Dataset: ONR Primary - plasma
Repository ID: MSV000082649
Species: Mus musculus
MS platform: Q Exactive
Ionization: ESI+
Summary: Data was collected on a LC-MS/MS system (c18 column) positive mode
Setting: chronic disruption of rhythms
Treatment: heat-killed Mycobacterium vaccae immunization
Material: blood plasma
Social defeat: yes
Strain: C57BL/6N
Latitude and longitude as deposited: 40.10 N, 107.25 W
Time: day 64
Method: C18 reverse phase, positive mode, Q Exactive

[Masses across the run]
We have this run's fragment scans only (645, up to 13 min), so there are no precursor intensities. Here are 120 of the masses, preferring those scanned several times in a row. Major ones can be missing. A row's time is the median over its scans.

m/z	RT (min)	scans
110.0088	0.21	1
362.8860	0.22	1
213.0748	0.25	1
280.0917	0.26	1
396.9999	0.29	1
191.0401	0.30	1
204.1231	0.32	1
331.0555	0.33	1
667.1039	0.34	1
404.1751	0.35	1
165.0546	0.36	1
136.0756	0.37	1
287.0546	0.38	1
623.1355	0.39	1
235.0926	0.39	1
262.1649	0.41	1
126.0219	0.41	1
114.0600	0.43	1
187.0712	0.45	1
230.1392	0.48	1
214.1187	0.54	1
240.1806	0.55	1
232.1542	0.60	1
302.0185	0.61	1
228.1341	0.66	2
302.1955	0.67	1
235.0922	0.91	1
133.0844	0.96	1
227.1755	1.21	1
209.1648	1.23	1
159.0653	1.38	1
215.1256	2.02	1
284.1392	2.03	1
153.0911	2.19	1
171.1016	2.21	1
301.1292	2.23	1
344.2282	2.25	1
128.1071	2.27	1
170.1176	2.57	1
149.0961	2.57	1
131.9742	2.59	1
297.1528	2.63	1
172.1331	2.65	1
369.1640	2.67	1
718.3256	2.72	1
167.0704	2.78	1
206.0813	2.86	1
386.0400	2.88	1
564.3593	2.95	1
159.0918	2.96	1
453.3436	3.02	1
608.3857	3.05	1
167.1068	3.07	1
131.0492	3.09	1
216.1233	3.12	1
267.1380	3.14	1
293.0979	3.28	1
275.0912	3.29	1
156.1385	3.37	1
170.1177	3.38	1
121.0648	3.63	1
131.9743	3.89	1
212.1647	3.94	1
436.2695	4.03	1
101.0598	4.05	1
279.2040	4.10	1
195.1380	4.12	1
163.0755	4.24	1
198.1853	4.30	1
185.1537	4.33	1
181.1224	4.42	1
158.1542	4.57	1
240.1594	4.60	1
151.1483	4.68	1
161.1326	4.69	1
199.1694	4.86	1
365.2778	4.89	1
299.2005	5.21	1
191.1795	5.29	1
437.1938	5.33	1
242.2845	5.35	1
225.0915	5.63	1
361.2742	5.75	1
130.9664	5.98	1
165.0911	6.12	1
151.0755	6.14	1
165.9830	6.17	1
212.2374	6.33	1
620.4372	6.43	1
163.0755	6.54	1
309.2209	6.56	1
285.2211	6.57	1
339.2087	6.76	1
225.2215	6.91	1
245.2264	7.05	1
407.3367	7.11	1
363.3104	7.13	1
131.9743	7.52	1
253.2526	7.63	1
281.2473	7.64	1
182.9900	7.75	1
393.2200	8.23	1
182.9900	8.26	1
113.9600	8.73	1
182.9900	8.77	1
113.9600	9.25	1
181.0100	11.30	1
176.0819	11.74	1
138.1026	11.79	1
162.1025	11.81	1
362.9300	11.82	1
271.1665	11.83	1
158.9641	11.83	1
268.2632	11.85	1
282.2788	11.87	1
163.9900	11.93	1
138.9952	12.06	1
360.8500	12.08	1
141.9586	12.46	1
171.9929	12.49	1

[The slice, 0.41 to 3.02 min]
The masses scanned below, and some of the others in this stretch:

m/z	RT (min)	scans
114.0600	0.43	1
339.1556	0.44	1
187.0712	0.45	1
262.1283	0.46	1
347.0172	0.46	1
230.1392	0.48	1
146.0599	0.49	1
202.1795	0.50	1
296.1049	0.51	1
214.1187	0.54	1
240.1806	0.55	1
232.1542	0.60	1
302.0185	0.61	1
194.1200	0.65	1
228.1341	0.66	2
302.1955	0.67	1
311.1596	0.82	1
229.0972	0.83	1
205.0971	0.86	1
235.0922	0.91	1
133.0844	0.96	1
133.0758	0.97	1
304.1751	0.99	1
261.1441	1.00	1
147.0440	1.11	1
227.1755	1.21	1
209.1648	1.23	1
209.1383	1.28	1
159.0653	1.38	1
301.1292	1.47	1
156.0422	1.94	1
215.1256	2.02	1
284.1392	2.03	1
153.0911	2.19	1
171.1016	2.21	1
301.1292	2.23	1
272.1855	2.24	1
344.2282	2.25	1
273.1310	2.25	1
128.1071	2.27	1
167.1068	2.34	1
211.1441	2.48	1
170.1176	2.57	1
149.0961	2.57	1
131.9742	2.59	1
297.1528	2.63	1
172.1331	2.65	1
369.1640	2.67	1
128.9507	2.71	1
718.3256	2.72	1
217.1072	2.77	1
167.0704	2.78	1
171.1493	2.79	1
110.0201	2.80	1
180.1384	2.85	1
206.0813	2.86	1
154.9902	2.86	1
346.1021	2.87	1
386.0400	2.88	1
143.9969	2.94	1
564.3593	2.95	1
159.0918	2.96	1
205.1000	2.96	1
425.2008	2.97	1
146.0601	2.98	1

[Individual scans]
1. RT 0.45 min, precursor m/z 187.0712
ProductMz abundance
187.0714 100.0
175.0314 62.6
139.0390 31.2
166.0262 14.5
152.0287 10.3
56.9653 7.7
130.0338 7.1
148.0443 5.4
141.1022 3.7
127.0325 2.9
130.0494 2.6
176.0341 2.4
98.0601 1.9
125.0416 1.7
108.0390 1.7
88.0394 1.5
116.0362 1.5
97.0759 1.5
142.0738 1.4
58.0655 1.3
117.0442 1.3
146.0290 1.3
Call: Tentative composition C7H11N2O4+. The call may need more than this one scan.

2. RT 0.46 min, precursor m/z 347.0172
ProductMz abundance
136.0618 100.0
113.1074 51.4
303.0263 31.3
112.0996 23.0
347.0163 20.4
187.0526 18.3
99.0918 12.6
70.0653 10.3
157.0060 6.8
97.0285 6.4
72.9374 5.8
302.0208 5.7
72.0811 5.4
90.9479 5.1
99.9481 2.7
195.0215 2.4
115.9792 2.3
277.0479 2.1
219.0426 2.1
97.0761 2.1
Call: Likely iron adduct ion: FeC10H15N2O8+. A better scan would help confirm this. Confidence 0.69.

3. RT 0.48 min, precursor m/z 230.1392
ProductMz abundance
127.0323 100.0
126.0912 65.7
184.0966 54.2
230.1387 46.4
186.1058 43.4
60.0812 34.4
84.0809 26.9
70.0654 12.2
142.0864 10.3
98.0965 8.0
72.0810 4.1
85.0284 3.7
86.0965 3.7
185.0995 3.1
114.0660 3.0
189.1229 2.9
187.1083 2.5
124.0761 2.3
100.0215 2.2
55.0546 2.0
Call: Tentative composition C11H20NO4+. The call may need more than this one scan. Confidence 0.60.
Annotated peaks: 60.0812 C3H10N+ (loss of C8H10O4); 70.0654 C4H8N+ (loss of C7H12O4); 72.0810 C4H10N+ (loss of C7H10O4); 84.0809 C5H10N+ (loss of C6H10O4); 98.0965 C6H12N+ (loss of C5H8O4); 126.0912 C7H12NO+ (loss of C4H8O3); 142.0864 C7H12NO2+ (loss of C4H8O2); 184.0966 C9H14NO3+ (loss of C2H6O); 230.1387 C11H20NO4+ (precursor)

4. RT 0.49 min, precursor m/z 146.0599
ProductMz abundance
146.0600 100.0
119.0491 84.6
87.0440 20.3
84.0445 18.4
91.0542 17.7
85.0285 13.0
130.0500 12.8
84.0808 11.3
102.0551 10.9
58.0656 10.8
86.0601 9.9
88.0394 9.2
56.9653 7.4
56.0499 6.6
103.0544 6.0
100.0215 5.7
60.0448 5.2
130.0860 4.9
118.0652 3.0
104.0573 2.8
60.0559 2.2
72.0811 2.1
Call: Tentative composition C9H8NO+.

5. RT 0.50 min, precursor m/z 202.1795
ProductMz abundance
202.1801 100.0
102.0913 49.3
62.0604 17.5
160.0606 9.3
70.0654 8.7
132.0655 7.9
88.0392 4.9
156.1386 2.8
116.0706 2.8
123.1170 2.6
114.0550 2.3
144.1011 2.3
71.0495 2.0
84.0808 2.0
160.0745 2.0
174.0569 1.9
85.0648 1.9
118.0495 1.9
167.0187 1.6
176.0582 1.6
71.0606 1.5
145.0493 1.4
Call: Tentatively 4-Hydroxy-1-(2-hydroxyethyl)-2,2,6,6-tetramethylpiperidine, CC1(C)CC(O)CC(C)(C)N1CCO (C11H23NO2, [M+H]+). A better scan would help confirm this. Confidence 0.54.
Annotated peaks: 62.0604 C2H8NO+ (loss of C9H16O); 70.0654 C4H8N+ (loss of C7H16O2); 71.0495 C4H7O+ (loss of C7H17NO); 84.0808 C5H10N+ (loss of C6H14O2); 88.0392 C3H6NO2+ (loss of C8H18); 102.0913 C5H12NO+ (loss of C6H12O); 116.0706 C5H10NO2+ (loss of C6H14); 123.1170 C9H15+; 144.1011 C7H14NO2+ (loss of C4H10); 156.1386 C9H18NO+ (loss of C2H6O); 202.1801 C11H24NO2+ (precursor)
Structure candidates for C11H23NO2 [M+H]+, most likely first: 4-Hydroxy-1-(2-hydroxyethyl)-2,2,6,6-tetramethylpiperidine, CC1(C)CC(O)CC(C)(C)N1CCO 0.54; 1-(2-hydroxyethyl)-2,2,5,6-tetramethylpiperidin-4-ol, CC1C(O)CC(C)(C)N(CCO)C1C 0.03; none of these 0.43

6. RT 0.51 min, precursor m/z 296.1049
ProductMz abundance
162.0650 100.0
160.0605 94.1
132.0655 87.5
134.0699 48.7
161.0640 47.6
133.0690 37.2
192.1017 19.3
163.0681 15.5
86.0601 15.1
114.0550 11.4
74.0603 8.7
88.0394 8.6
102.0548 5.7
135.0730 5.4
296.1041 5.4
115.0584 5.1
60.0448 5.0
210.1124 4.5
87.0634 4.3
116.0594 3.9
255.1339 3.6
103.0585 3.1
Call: Low-mass fragments fit 132.0655 C5H10NO3+, 114.0550 C5H8NO2+, 102.0548 C4H8NO2+, 88.0394 C3H6NO2+, 86.0601 C4H8NO+, 74.0603 C3H8NO+, 60.0448 C2H6NO+. Formula: undetermined. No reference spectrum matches.

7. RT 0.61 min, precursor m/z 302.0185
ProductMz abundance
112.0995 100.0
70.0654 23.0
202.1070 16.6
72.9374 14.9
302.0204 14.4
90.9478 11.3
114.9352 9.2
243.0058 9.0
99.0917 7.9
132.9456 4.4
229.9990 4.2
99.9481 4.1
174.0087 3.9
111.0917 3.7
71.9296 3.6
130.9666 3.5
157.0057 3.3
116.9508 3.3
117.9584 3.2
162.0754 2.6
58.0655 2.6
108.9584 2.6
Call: Low-mass fragments fit 99.0917 C5H11N2+, 70.0654 C4H8N+. Candidate ion formulas, none certain: C11H13ClN3OS2+, score 0.26. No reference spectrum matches.

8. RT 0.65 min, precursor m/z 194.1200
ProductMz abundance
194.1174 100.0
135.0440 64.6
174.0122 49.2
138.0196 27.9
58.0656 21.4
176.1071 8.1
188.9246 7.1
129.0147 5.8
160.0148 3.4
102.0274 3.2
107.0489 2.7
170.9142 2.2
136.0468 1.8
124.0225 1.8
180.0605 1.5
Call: Ion C11H16NO2+, likely [M+H]+ of C11H15NO2; structure open. Confidence 0.90.
Annotated peaks: 58.0656 C3H8N+ (loss of C8H8O2); 107.0489 C7H7O+ (loss of C4H9NO); 135.0440 C8H7O2+ (loss of C3H9N); 176.1071 C11H14NO+ (loss of H2O); 194.1174 C11H16NO2+ (precursor)
Structure candidates for C11H15NO2 [M+H]+, most likely first: Butyl 4-aminobenzoate, CCCCOC(=O)c1ccc(N)cc1 0.17; none of these 0.83

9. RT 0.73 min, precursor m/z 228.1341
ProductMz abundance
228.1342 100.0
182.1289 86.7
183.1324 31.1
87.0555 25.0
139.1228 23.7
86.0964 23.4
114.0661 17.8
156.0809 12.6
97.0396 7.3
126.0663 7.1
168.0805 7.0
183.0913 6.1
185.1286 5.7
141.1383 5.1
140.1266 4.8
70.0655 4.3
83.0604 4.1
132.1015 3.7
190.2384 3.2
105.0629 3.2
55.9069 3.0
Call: Ion C10H18N3O3+, likely [M+H]+ of C10H17N3O3; structure open. Confidence 0.89. Likely class: Carboxylic acids and derivatives.
Annotated peaks: 70.0655 C4H8N+ (loss of C6H10N2O3); 83.0604 C4H7N2+ (loss of C6H11NO3); 86.0964 C5H12N+ (loss of C5H6N2O3); 87.0555 C3H7N2O+ (loss of C7H11NO2); 97.0396 C4H5N2O+ (loss of C6H13NO2); 114.0661 C4H8N3O+ (loss of C6H10O2); 126.0663 C5H8N3O+ (loss of C5H10O2); 132.1015 C6H14NO2+ (loss of C4H4N2O); 139.1228 C8H15N2+ (loss of C2H3NO3); 141.1383 C8H17N2+ (loss of C2HNO3); 182.1289 C9H16N3O+ (loss of CH2O2); 185.1286 C9H17N2O2+ (loss of HNCO); 228.1342 C10H18N3O3+ (precursor)

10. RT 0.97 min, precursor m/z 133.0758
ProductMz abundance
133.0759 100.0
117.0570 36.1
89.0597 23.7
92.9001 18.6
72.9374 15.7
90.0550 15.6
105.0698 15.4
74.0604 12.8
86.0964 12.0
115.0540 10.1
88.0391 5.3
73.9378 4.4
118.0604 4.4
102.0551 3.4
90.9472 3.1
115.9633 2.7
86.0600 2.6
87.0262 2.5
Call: Low-mass fragments fit 105.0698 C8H9+. Formula: undetermined. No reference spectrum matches.

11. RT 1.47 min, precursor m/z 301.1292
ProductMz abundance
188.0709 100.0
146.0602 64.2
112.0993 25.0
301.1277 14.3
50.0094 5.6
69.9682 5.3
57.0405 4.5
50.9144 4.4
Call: Candidate ion formulas, none certain: C15H17N4O3+, score 0.72. If right, neutral C15H16N4O3, [M+H]+. If C15H17N4O3+: fragments: 188.0709 C11H10NO2+, 146.0602 C9H8NO+. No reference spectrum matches.

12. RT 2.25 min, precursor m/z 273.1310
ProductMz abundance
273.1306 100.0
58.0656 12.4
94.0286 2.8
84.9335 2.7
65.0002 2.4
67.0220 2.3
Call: Low-mass fragments fit 94.0286 C5H4NO+, 58.0656 C3H8N+. Formula: undetermined. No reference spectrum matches.

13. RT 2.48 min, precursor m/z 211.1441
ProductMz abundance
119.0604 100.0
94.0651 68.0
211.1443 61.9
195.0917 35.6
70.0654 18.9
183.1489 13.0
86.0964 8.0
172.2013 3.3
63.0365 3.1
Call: The ion is C11H19N2O2+.

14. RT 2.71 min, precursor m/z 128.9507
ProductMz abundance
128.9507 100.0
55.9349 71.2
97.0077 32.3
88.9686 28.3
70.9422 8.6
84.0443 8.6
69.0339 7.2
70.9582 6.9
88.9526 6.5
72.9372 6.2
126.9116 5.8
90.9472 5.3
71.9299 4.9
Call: Reads as inorganic or metal-containing ion. Confidence 0.80.

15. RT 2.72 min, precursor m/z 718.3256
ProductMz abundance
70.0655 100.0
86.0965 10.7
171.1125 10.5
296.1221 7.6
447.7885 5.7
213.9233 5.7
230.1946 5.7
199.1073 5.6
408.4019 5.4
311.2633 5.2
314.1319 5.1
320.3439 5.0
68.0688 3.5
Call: Ion C29H48N7O14+, likely [M+H]+ of C29H47N7O14; structure open. Confidence 0.74.
Annotated peaks: 70.0655 C4H8N+; 86.0965 C5H12N+; 171.1125 C8H15N2O2+; 199.1073 C9H15N2O3+

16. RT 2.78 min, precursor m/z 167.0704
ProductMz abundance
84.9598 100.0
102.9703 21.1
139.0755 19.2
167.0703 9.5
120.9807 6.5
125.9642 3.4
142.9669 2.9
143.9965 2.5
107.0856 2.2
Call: Tentative composition C9H11O3+. The call may need more than this one scan. Much of the strong signal is not assigned to this ion.

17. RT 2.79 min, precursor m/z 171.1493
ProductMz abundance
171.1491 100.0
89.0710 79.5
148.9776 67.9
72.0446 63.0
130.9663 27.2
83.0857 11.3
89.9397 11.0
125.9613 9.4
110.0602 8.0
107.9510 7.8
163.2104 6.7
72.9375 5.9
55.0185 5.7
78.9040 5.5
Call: Tentatively 3-Cyclohexyl-1,1-dimethylurea, CN(C)C(=O)NC1CCCCC1 (C9H18N2O, [M+H]+). Confidence 0.59.
Annotated peaks: 55.0185 C3H3O+ (loss of C6H16N2); 72.0446 C3H6NO+ (loss of C6H13N); 83.0857 C6H11+ (loss of C3H8N2O); 89.0710 C3H9N2O+ (loss of C6H10); 171.1491 C9H19N2O+ (precursor)
Structure candidates for C9H18N2O [M+H]+, most likely first: 3-Cyclohexyl-1,1-dimethylurea, CN(C)C(=O)NC1CCCCC1 0.59; none of these 0.41

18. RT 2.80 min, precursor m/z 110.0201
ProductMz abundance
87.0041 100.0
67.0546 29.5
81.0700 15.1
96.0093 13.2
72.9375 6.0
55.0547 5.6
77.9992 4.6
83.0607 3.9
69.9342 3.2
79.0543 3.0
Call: Formula: undetermined. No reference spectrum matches.

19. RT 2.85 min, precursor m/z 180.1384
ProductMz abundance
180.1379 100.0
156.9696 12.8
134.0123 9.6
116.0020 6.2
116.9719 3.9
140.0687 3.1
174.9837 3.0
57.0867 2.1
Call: Tentative composition C11H18NO+. A better scan would help confirm this.

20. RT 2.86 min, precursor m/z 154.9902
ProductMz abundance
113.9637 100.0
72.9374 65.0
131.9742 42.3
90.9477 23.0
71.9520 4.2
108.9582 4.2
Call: Reads as inorganic or metal-containing ion. Confidence 0.80.

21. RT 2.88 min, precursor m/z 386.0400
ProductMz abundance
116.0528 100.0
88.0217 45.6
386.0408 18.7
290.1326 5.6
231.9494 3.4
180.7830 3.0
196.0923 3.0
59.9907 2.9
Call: Candidate ion formulas, none certain: C23H13ClNOS+, score 0.14. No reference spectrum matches.

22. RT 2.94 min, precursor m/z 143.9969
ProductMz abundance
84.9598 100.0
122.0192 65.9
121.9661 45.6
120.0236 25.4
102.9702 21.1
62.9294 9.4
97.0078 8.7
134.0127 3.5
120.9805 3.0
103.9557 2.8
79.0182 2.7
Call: Reads as inorganic or metal-containing ion. A better scan would help confirm this. Confidence 0.78.

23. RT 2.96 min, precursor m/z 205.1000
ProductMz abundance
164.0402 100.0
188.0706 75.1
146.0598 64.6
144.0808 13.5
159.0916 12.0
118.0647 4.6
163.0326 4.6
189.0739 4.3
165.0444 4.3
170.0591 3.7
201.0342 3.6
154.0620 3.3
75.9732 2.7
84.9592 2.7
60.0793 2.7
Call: Formula: undetermined. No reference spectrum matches.

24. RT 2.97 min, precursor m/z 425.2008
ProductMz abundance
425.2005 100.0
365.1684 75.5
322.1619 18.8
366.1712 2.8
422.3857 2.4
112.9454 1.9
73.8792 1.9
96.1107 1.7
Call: Candidate ion formulas, none certain: C23H29N4O2S+, score 0.18. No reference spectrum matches.

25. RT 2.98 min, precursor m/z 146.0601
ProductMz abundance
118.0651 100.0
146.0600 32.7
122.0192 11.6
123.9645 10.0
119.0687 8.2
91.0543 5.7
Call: The ion is C9H8NO+. Confidence 0.98. Likely class: Indoles and derivatives. A better scan would help confirm this.
Annotated peaks: 91.0543 C7H7+ (loss of C2HNO); 118.0651 C8H8N+ (loss of CO); 146.0600 C9H8NO+ (precursor)

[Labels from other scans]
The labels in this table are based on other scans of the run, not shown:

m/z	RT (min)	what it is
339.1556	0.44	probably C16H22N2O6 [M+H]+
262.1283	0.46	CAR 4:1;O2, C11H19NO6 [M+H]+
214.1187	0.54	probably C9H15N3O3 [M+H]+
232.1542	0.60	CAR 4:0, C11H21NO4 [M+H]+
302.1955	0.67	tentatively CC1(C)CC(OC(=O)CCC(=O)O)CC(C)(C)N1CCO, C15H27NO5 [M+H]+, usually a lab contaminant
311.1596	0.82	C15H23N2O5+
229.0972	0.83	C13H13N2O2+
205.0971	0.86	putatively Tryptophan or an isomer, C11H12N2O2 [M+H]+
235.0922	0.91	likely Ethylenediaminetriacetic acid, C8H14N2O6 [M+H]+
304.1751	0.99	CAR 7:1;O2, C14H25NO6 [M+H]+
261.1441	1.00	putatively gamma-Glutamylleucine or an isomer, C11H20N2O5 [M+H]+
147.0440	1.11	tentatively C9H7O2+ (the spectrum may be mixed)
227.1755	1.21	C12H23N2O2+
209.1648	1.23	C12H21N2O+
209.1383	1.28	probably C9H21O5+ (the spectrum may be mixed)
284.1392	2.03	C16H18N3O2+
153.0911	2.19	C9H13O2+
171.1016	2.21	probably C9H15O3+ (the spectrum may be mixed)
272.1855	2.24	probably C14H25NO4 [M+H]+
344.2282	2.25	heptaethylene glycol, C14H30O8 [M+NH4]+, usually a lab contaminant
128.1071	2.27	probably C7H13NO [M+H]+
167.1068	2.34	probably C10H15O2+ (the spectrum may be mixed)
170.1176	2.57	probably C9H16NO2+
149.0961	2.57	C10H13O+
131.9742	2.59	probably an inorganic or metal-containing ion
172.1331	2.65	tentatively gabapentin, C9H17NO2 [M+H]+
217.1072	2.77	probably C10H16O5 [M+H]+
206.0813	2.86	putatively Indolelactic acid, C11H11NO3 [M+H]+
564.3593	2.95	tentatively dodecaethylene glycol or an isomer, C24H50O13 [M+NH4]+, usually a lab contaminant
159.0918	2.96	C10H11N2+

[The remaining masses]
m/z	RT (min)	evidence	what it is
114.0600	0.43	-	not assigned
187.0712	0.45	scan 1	tentatively C7H11N2O4+
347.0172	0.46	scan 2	probably an iron adduct ion
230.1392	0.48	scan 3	tentatively C11H20NO4+
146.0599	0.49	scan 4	tentatively C9H8NO+
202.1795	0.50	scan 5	tentatively 4-Hydroxy-1-(2-hydroxyethyl)-2,2,6,6-tetramethylpiperidine, C11H23NO2 [M+H]+, usually a lab contaminant
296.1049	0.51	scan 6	not assigned
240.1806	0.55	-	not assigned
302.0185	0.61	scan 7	not assigned
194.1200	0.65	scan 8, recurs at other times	probably C11H15NO2 [M+H]+ (perhaps background, or a peak's tail)
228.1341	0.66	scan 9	probably C10H17N3O3 [M+H]+
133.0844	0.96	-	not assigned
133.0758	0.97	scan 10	not assigned
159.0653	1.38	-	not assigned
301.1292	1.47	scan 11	not assigned
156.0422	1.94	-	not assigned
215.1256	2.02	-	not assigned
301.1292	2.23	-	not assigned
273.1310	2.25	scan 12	not assigned
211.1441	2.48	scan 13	probably C11H19N2O2+
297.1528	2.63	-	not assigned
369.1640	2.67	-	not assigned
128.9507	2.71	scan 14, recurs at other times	probably an inorganic or metal-containing ion (perhaps background, or a peak's tail)
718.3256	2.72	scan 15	probably C29H47N7O14 [M+H]+
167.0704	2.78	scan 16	tentatively C9H11O3+ (the spectrum may be mixed)
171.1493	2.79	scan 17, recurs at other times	tentatively 3-Cyclohexyl-1,1-dimethylurea, C9H18N2O [M+H]+ (perhaps background, or a peak's tail)
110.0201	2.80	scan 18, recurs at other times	not assigned (perhaps background, or a peak's tail)
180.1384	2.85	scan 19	tentatively C11H18NO+
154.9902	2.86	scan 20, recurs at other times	probably an inorganic or metal-containing ion (perhaps background, or a peak's tail)
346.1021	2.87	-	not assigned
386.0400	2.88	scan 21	not assigned
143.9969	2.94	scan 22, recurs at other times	probably an inorganic or metal-containing ion (perhaps background, or a peak's tail)
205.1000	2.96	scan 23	not assigned
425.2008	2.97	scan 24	not assigned
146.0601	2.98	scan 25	probably C9H8NO+